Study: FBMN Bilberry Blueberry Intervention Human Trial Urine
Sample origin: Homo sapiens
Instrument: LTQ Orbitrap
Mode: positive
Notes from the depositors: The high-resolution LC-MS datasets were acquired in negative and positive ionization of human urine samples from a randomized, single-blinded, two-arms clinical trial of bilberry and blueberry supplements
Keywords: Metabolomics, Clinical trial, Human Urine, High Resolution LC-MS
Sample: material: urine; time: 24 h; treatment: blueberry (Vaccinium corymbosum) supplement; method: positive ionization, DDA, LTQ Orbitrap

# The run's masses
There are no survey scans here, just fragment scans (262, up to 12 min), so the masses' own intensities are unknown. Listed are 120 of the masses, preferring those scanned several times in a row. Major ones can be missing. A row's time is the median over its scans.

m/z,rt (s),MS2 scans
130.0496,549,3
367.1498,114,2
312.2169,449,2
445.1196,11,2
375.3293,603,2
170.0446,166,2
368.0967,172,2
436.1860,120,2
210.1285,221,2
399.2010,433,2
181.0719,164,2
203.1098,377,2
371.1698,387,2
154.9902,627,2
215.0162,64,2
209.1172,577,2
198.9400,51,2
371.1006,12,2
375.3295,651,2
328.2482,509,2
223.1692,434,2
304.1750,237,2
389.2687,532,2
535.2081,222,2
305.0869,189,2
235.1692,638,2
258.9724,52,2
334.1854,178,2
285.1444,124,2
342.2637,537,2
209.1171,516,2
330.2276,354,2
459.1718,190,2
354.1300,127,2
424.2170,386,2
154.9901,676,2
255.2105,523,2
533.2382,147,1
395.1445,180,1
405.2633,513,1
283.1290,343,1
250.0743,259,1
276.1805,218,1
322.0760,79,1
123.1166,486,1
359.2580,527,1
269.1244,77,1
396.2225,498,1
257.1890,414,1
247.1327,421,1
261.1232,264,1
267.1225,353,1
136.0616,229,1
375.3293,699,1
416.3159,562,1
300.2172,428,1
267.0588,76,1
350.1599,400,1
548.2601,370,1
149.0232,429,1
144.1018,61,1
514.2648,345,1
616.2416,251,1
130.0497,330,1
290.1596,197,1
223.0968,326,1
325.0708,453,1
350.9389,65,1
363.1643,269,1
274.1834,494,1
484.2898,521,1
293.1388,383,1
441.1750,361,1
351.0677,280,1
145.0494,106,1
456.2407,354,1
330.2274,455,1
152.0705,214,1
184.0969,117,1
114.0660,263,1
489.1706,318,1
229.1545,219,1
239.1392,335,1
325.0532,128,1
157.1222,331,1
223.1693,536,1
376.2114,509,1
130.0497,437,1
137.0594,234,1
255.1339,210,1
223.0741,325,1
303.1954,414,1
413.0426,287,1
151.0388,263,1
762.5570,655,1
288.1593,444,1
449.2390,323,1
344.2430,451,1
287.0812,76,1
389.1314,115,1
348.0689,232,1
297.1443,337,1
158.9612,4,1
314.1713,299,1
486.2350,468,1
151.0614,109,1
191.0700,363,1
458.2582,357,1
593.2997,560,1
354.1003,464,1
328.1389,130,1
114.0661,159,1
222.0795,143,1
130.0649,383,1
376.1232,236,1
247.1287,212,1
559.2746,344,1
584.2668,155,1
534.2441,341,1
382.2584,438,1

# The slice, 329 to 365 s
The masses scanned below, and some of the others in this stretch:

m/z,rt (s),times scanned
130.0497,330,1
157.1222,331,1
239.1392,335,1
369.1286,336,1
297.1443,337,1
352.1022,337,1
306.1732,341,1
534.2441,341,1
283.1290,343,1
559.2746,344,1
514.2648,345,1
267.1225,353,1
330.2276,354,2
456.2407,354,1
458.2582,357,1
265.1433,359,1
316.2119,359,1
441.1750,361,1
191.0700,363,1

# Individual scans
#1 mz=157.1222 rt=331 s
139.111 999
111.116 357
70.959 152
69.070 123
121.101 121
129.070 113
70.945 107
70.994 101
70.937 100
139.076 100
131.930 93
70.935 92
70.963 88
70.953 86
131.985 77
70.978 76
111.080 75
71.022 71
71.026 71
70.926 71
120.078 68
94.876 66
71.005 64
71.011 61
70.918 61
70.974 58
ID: Ion formula C9H17O2+; adduct and structure open.
Peaks: 69.070 C5H9+ (loss of C4H8O2) | 111.080 C7H11O+ (loss of C2H6O) | 111.116 C8H15+ (loss of CH2O2) | 121.101 C9H13+ (loss of 2 H2O) | 139.111 C9H15O+ (loss of H2O)
Ranked candidates for C9H16O2 [M+H]+: Delta-nonalactone, CCCCC1CCCC(=O)O1 (0.21) | Allyl 2-ethylbutyrate, C=CCOC(=O)C(CC)CC (0.12) | ethyl 2-heptenoate, CCCCC=CC(=O)OCC (0.05) | none of these (0.62)

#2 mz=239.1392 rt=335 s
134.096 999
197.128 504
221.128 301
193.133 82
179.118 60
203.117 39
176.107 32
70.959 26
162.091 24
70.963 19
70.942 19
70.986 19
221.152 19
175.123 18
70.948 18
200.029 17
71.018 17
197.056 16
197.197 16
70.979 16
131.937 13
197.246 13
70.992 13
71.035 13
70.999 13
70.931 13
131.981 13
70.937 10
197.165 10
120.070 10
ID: Ion formula C12H19N2O3+; adduct and structure open. Class: Carboxylic acids and derivatives.
Peaks: 134.096 C9H12N+ | 179.118 C10H15N2O+ (loss of C2H4O2) | 193.133 C11H17N2O+ (loss of CH2O2) | 197.128 C10H17N2O2+ (loss of C2H2O) | 221.128 C12H17N2O2+ (loss of H2O)

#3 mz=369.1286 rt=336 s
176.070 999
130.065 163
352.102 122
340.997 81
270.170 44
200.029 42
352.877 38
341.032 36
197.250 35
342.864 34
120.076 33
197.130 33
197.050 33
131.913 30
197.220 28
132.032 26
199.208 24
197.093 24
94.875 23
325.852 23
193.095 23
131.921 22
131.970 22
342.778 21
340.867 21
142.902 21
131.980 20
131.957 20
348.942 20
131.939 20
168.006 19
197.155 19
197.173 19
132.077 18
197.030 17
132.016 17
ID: Best ion formula, uncertain: C16H21N2O8+. This ion alone may not settle the call.
Peaks: 130.065 C9H8N+ | 176.070 C10H10NO2+ | 352.102 C16H18NO8+ (loss of NH3)

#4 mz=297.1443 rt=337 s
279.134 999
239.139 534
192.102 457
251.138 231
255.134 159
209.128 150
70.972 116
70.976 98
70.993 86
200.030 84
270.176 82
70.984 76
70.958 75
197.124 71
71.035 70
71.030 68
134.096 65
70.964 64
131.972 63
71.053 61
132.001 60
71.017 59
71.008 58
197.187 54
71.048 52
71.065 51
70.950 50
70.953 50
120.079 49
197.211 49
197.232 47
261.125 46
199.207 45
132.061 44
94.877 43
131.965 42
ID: Ion C14H21N2O5+, likely [M+H]+ of C14H20N2O5; structure open.
Peaks: 134.096 C9H12N+ | 192.102 C11H14NO2+ | 209.128 C11H17N2O2+ (loss of C3H4O3) | 239.139 C12H19N2O3+ (loss of C2H2O2) | 251.138 C13H19N2O3+ (loss of CH2O2) | 255.134 C12H19N2O4+ (loss of C2H2O) | 279.134 C14H19N2O4+ (loss of H2O)

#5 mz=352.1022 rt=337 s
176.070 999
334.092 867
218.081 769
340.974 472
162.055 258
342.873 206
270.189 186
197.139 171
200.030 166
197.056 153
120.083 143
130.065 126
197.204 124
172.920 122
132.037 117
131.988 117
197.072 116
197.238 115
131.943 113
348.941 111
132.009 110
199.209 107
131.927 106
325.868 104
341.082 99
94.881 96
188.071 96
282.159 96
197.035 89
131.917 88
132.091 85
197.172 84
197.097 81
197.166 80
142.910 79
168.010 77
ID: Best ion formula, uncertain: C16H18NO8+.
Peaks: 130.065 C9H8N+ | 162.055 C9H8NO2+ | 176.070 C10H10NO2+ | 218.081 C12H12NO3+ | 334.092 C16H16NO7+ (loss of H2O)

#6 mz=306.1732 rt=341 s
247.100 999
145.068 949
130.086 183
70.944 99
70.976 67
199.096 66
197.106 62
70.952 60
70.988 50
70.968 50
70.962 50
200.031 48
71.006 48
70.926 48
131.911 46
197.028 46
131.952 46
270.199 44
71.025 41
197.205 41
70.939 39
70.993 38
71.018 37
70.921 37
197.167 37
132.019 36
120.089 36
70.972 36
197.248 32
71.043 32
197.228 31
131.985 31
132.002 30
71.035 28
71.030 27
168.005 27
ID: Losses from the precursor: C3H9N to 247.100. Formula candidates: C14H28NO4S+, score 0.43.

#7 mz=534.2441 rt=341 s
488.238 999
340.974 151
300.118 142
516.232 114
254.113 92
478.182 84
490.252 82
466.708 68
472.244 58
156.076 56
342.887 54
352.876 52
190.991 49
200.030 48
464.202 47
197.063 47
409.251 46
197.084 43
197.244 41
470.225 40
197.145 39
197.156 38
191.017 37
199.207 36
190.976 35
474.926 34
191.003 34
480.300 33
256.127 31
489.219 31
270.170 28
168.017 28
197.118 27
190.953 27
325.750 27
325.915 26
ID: Losses from the precursor: H2O to 516.232, CH2O2 to 488.238. Formula candidates: C26H36N3O9+, score 0.75. Top candidate: [M+H]+ of C26H35N3O9. Assuming C26H36N3O9+: fragments: 516.232 C26H34N3O8+, 490.252 C25H36N3O7+, 488.238 C25H34N3O7+, 478.182 C22H28N3O9+, 472.244 C25H34N3O6+, 464.202 C22H30N3O8+, 300.118 C12H18N3O6+, 254.113 C11H16N3O4+, 156.076 C6H10N3O2+.

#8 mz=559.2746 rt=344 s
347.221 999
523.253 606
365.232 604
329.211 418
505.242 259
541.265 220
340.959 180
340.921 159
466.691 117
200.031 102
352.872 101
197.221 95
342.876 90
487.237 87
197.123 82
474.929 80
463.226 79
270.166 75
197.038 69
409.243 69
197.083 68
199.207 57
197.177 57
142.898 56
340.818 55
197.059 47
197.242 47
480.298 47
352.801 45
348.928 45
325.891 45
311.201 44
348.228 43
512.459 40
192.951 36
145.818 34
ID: Ion formula C27H43O12+; adduct and structure open.
Peaks: 197.059 C13H9O2+ | 329.211 C21H29O3+ | 347.221 C21H31O4+ | 365.232 C21H33O5+ | 409.243 C19H37O9+ | 505.242 C27H37O9+ (loss of 3 H2O) | 523.253 C27H39O10+ (loss of 2 H2O) | 541.265 C27H41O11+ (loss of H2O)

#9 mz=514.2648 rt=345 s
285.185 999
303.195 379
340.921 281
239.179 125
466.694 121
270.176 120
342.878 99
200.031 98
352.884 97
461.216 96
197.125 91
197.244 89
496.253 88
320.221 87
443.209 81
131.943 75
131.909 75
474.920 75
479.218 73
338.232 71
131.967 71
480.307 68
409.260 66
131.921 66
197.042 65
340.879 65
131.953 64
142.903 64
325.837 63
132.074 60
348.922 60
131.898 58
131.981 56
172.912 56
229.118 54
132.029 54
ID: Ion C25H40NO10+, likely [M+NH4]+ of C25H36O10; structure open.
Peaks: 239.179 C18H23+ | 285.185 C19H25O2+ | 303.195 C19H27O3+ | 320.221 C19H30NO3+ | 338.232 C19H32NO4+ | 461.216 C25H33O8+ (loss of 2 H2O + NH3) | 496.253 C25H38NO9+ (loss of H2O)

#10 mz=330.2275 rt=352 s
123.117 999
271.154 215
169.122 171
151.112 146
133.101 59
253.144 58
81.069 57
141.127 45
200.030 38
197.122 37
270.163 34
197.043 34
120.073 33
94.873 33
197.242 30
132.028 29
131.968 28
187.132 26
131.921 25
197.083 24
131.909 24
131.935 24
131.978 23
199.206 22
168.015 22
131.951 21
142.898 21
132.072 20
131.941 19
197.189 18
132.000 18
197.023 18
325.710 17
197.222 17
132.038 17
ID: Ion formula C17H32NO5+; adduct and structure open.
Peaks: 81.069 C6H9+ | 123.117 C9H15+ | 133.101 C10H13+ | 141.127 C9H17O+ | 151.112 C10H15O+ | 169.122 C10H17O2+ | 271.154 C14H23O5+ (loss of C3H9N)

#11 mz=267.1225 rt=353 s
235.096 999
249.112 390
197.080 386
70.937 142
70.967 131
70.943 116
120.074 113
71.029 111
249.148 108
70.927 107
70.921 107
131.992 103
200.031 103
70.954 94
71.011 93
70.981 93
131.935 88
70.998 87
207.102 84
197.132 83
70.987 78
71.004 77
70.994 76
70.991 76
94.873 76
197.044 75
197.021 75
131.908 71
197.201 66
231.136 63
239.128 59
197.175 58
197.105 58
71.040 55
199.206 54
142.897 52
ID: Ion formula C14H19O5+; adduct and structure open.
Peaks: 197.044 C9H9O5+ (loss of C5H10) | 197.080 C10H13O4+ (loss of C4H6O) | 235.096 C13H15O4+ (loss of CH4O) | 239.128 C13H19O4+ (loss of CO) | 249.112 C14H17O4+ (loss of H2O)

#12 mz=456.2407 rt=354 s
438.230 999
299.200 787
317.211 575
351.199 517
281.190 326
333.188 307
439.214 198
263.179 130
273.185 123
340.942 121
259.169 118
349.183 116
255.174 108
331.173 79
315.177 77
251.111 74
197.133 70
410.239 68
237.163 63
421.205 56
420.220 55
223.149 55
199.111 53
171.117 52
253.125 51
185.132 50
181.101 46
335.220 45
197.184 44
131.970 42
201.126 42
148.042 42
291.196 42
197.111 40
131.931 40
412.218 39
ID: Ion C23H38NO6S+, likely [M+H]+ of C23H37NO6S; structure open.
Peaks: 148.042 C5H10NO2S+ | 171.117 C13H15+ | 181.101 C14H13+ | 185.132 C14H17+ | 197.133 C15H17+ | 199.111 C14H15O+ | 201.126 C14H17O+ | 237.163 C18H21+ | 253.125 C14H21O2S+ | 255.174 C18H23O+ | 259.169 C17H23O2+ | 263.179 C20H23+ | 273.185 C18H25O2+ | 281.190 C20H25O+ | 299.200 C20H27O2+ | 315.177 C20H27OS+ | 317.211 C20H29O3+ | 331.173 C20H27O2S+ | 333.188 C20H29O2S+ | 335.220 C20H31O4+ | 349.183 C20H29O3S+ | 351.199 C20H31O3S+ | 420.220 C23H34NO4S+ (loss of 2 H2O) | 438.230 C23H36NO5S+ (loss of H2O) | 439.214 C23H35O6S+ (loss of NH3)

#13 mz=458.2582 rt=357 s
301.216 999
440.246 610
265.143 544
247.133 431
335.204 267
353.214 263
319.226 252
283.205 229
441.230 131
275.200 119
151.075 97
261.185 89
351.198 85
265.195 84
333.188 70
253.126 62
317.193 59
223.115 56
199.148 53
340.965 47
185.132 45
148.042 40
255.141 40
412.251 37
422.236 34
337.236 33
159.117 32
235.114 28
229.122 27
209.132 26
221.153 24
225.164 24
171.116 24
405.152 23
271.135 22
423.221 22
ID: Best ion formula, uncertain: C23H40NO6S+.
Peaks: 148.042 C5H10NO2S+ | 151.075 C9H11O2+ | 185.132 C14H17+ | 199.148 C15H19+ | 223.115 C13H19OS+ | 247.133 C15H19O3+ | 253.126 C14H21O2S+ | 261.185 C17H25O2+ | 265.143 C15H21O4+ | 265.195 C20H25+ | 275.200 C18H27O2+ | 283.205 C20H27O+ | 301.216 C20H29O2+ | 317.193 C20H29OS+ | 319.226 C20H31O3+ | 333.188 C20H29O2S+ | 335.204 C20H31O2S+ | 351.198 C20H31O3S+ | 353.214 C20H33O3S+ | 440.246 C23H38NO5S+ (loss of H2O) | 441.230 C23H37O6S+ (loss of NH3)
Ranked candidates for C23H39NO6S [M+H]+: eLTB3, CCCCCC=CCC(O)CC=CC=CC(SCC(N)C(=O)O)C(O)CCCC(=O)O (0.08) | CCCCCC(O)C=CC1C(SCC(N)C(=O)O)CC(=O)C1CCCCCCC(=O)O (in silico) (0.05) | none of these (0.87)

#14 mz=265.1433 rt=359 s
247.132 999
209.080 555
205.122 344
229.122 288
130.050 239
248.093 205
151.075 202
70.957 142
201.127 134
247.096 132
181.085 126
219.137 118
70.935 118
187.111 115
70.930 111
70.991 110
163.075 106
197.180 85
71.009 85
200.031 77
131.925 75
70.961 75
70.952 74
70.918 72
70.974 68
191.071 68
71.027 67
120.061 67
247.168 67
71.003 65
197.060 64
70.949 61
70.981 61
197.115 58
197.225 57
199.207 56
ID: Ion formula C15H21O4+; adduct and structure open.
Peaks: 151.075 C9H11O2+ | 163.075 C10H11O2+ | 181.085 C10H13O3+ (loss of C5H8O) | 187.111 C13H15O+ (loss of C2H6O3) | 191.071 C11H11O3+ (loss of C4H10O) | 201.127 C14H17O+ (loss of CH2O2 + H2O) | 205.122 C13H17O2+ (loss of C2H4O2) | 209.080 C11H13O4+ (loss of C4H8) | 219.137 C14H19O2+ (loss of CH2O2) | 229.122 C15H17O2+ (loss of 2 H2O) | 247.132 C15H19O3+ (loss of H2O)
Ranked candidates for C15H20O4 [M+H]+: Peruvin, C=C1C(=O)OC2CC(C)C3(O)CCC(=O)C3(C)CC12 (0.06) | Istanbulin A, CC1=C2CC3(C)C(C)CCC(=O)C3CC2(O)OC1=O (0.04) | none of these (0.90)

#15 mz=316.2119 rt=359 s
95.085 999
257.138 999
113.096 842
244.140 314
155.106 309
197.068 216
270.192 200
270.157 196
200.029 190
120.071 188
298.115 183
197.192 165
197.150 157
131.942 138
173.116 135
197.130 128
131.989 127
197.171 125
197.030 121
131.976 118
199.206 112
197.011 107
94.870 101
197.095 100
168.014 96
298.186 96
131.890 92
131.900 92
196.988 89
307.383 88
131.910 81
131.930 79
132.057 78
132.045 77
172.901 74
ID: Best ion formula, uncertain: C16H30NO5+.
Peaks: 95.085 C7H11+ | 113.096 C7H13O+ | 155.106 C9H15O2+ | 173.116 C9H17O3+ | 257.138 C13H21O5+ (loss of C3H9N)

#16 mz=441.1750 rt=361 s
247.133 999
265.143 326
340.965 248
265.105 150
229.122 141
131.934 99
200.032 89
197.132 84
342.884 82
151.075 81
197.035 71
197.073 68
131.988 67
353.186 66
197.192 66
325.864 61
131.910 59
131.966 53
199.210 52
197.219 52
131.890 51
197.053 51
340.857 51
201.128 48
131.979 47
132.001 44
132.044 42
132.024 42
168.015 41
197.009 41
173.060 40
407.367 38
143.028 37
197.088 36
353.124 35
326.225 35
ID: Ion formula C21H29O10+; adduct and structure open.
Peaks: 151.075 C9H11O2+ | 173.060 C11H9O2+ | 197.132 C15H17+ | 201.128 C14H17O+ | 229.122 C15H17O2+ | 247.133 C15H19O3+ | 265.105 C14H17O5+ | 265.143 C15H21O4+

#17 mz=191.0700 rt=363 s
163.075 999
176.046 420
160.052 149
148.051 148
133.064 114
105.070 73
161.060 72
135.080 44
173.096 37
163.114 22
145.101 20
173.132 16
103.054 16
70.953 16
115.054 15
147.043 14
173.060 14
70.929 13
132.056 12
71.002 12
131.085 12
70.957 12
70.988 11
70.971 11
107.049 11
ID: Ion formula C11H11O3+; adduct and structure open. Class: Cinnamic acids and derivatives.
Peaks: 105.070 C8H9+ (loss of C3H2O3) | 133.064 C9H9O+ (loss of C2H2O2) | 135.080 C9H11O+ (loss of C2O2) | 148.051 C9H8O2+• | 160.052 C10H8O2+• | 161.060 C10H9O2+ (loss of CH2O) | 163.075 C10H11O2+ (loss of CO) | 176.046 C10H8O3+•

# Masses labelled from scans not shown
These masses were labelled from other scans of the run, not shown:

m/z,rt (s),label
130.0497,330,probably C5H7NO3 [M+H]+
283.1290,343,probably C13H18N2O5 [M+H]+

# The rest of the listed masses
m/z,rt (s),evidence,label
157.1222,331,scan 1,C9H17O2+
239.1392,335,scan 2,C12H19N2O3+
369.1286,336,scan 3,tentatively C16H21N2O8+
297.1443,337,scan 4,probably C14H20N2O5 [M+H]+
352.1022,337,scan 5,tentatively C16H18NO8+
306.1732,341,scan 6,not assigned
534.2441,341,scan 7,not assigned
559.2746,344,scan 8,C27H43O12+
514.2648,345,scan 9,probably C25H36O10 [M+NH4]+
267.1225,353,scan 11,C14H19O5+
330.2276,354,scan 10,C17H32NO5+
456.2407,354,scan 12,probably C23H37NO6S [M+H]+
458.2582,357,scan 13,tentatively C23H40NO6S+
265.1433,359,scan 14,C15H21O4+
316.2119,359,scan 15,tentatively C16H30NO5+
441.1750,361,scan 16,C21H29O10+
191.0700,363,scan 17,C11H11O3+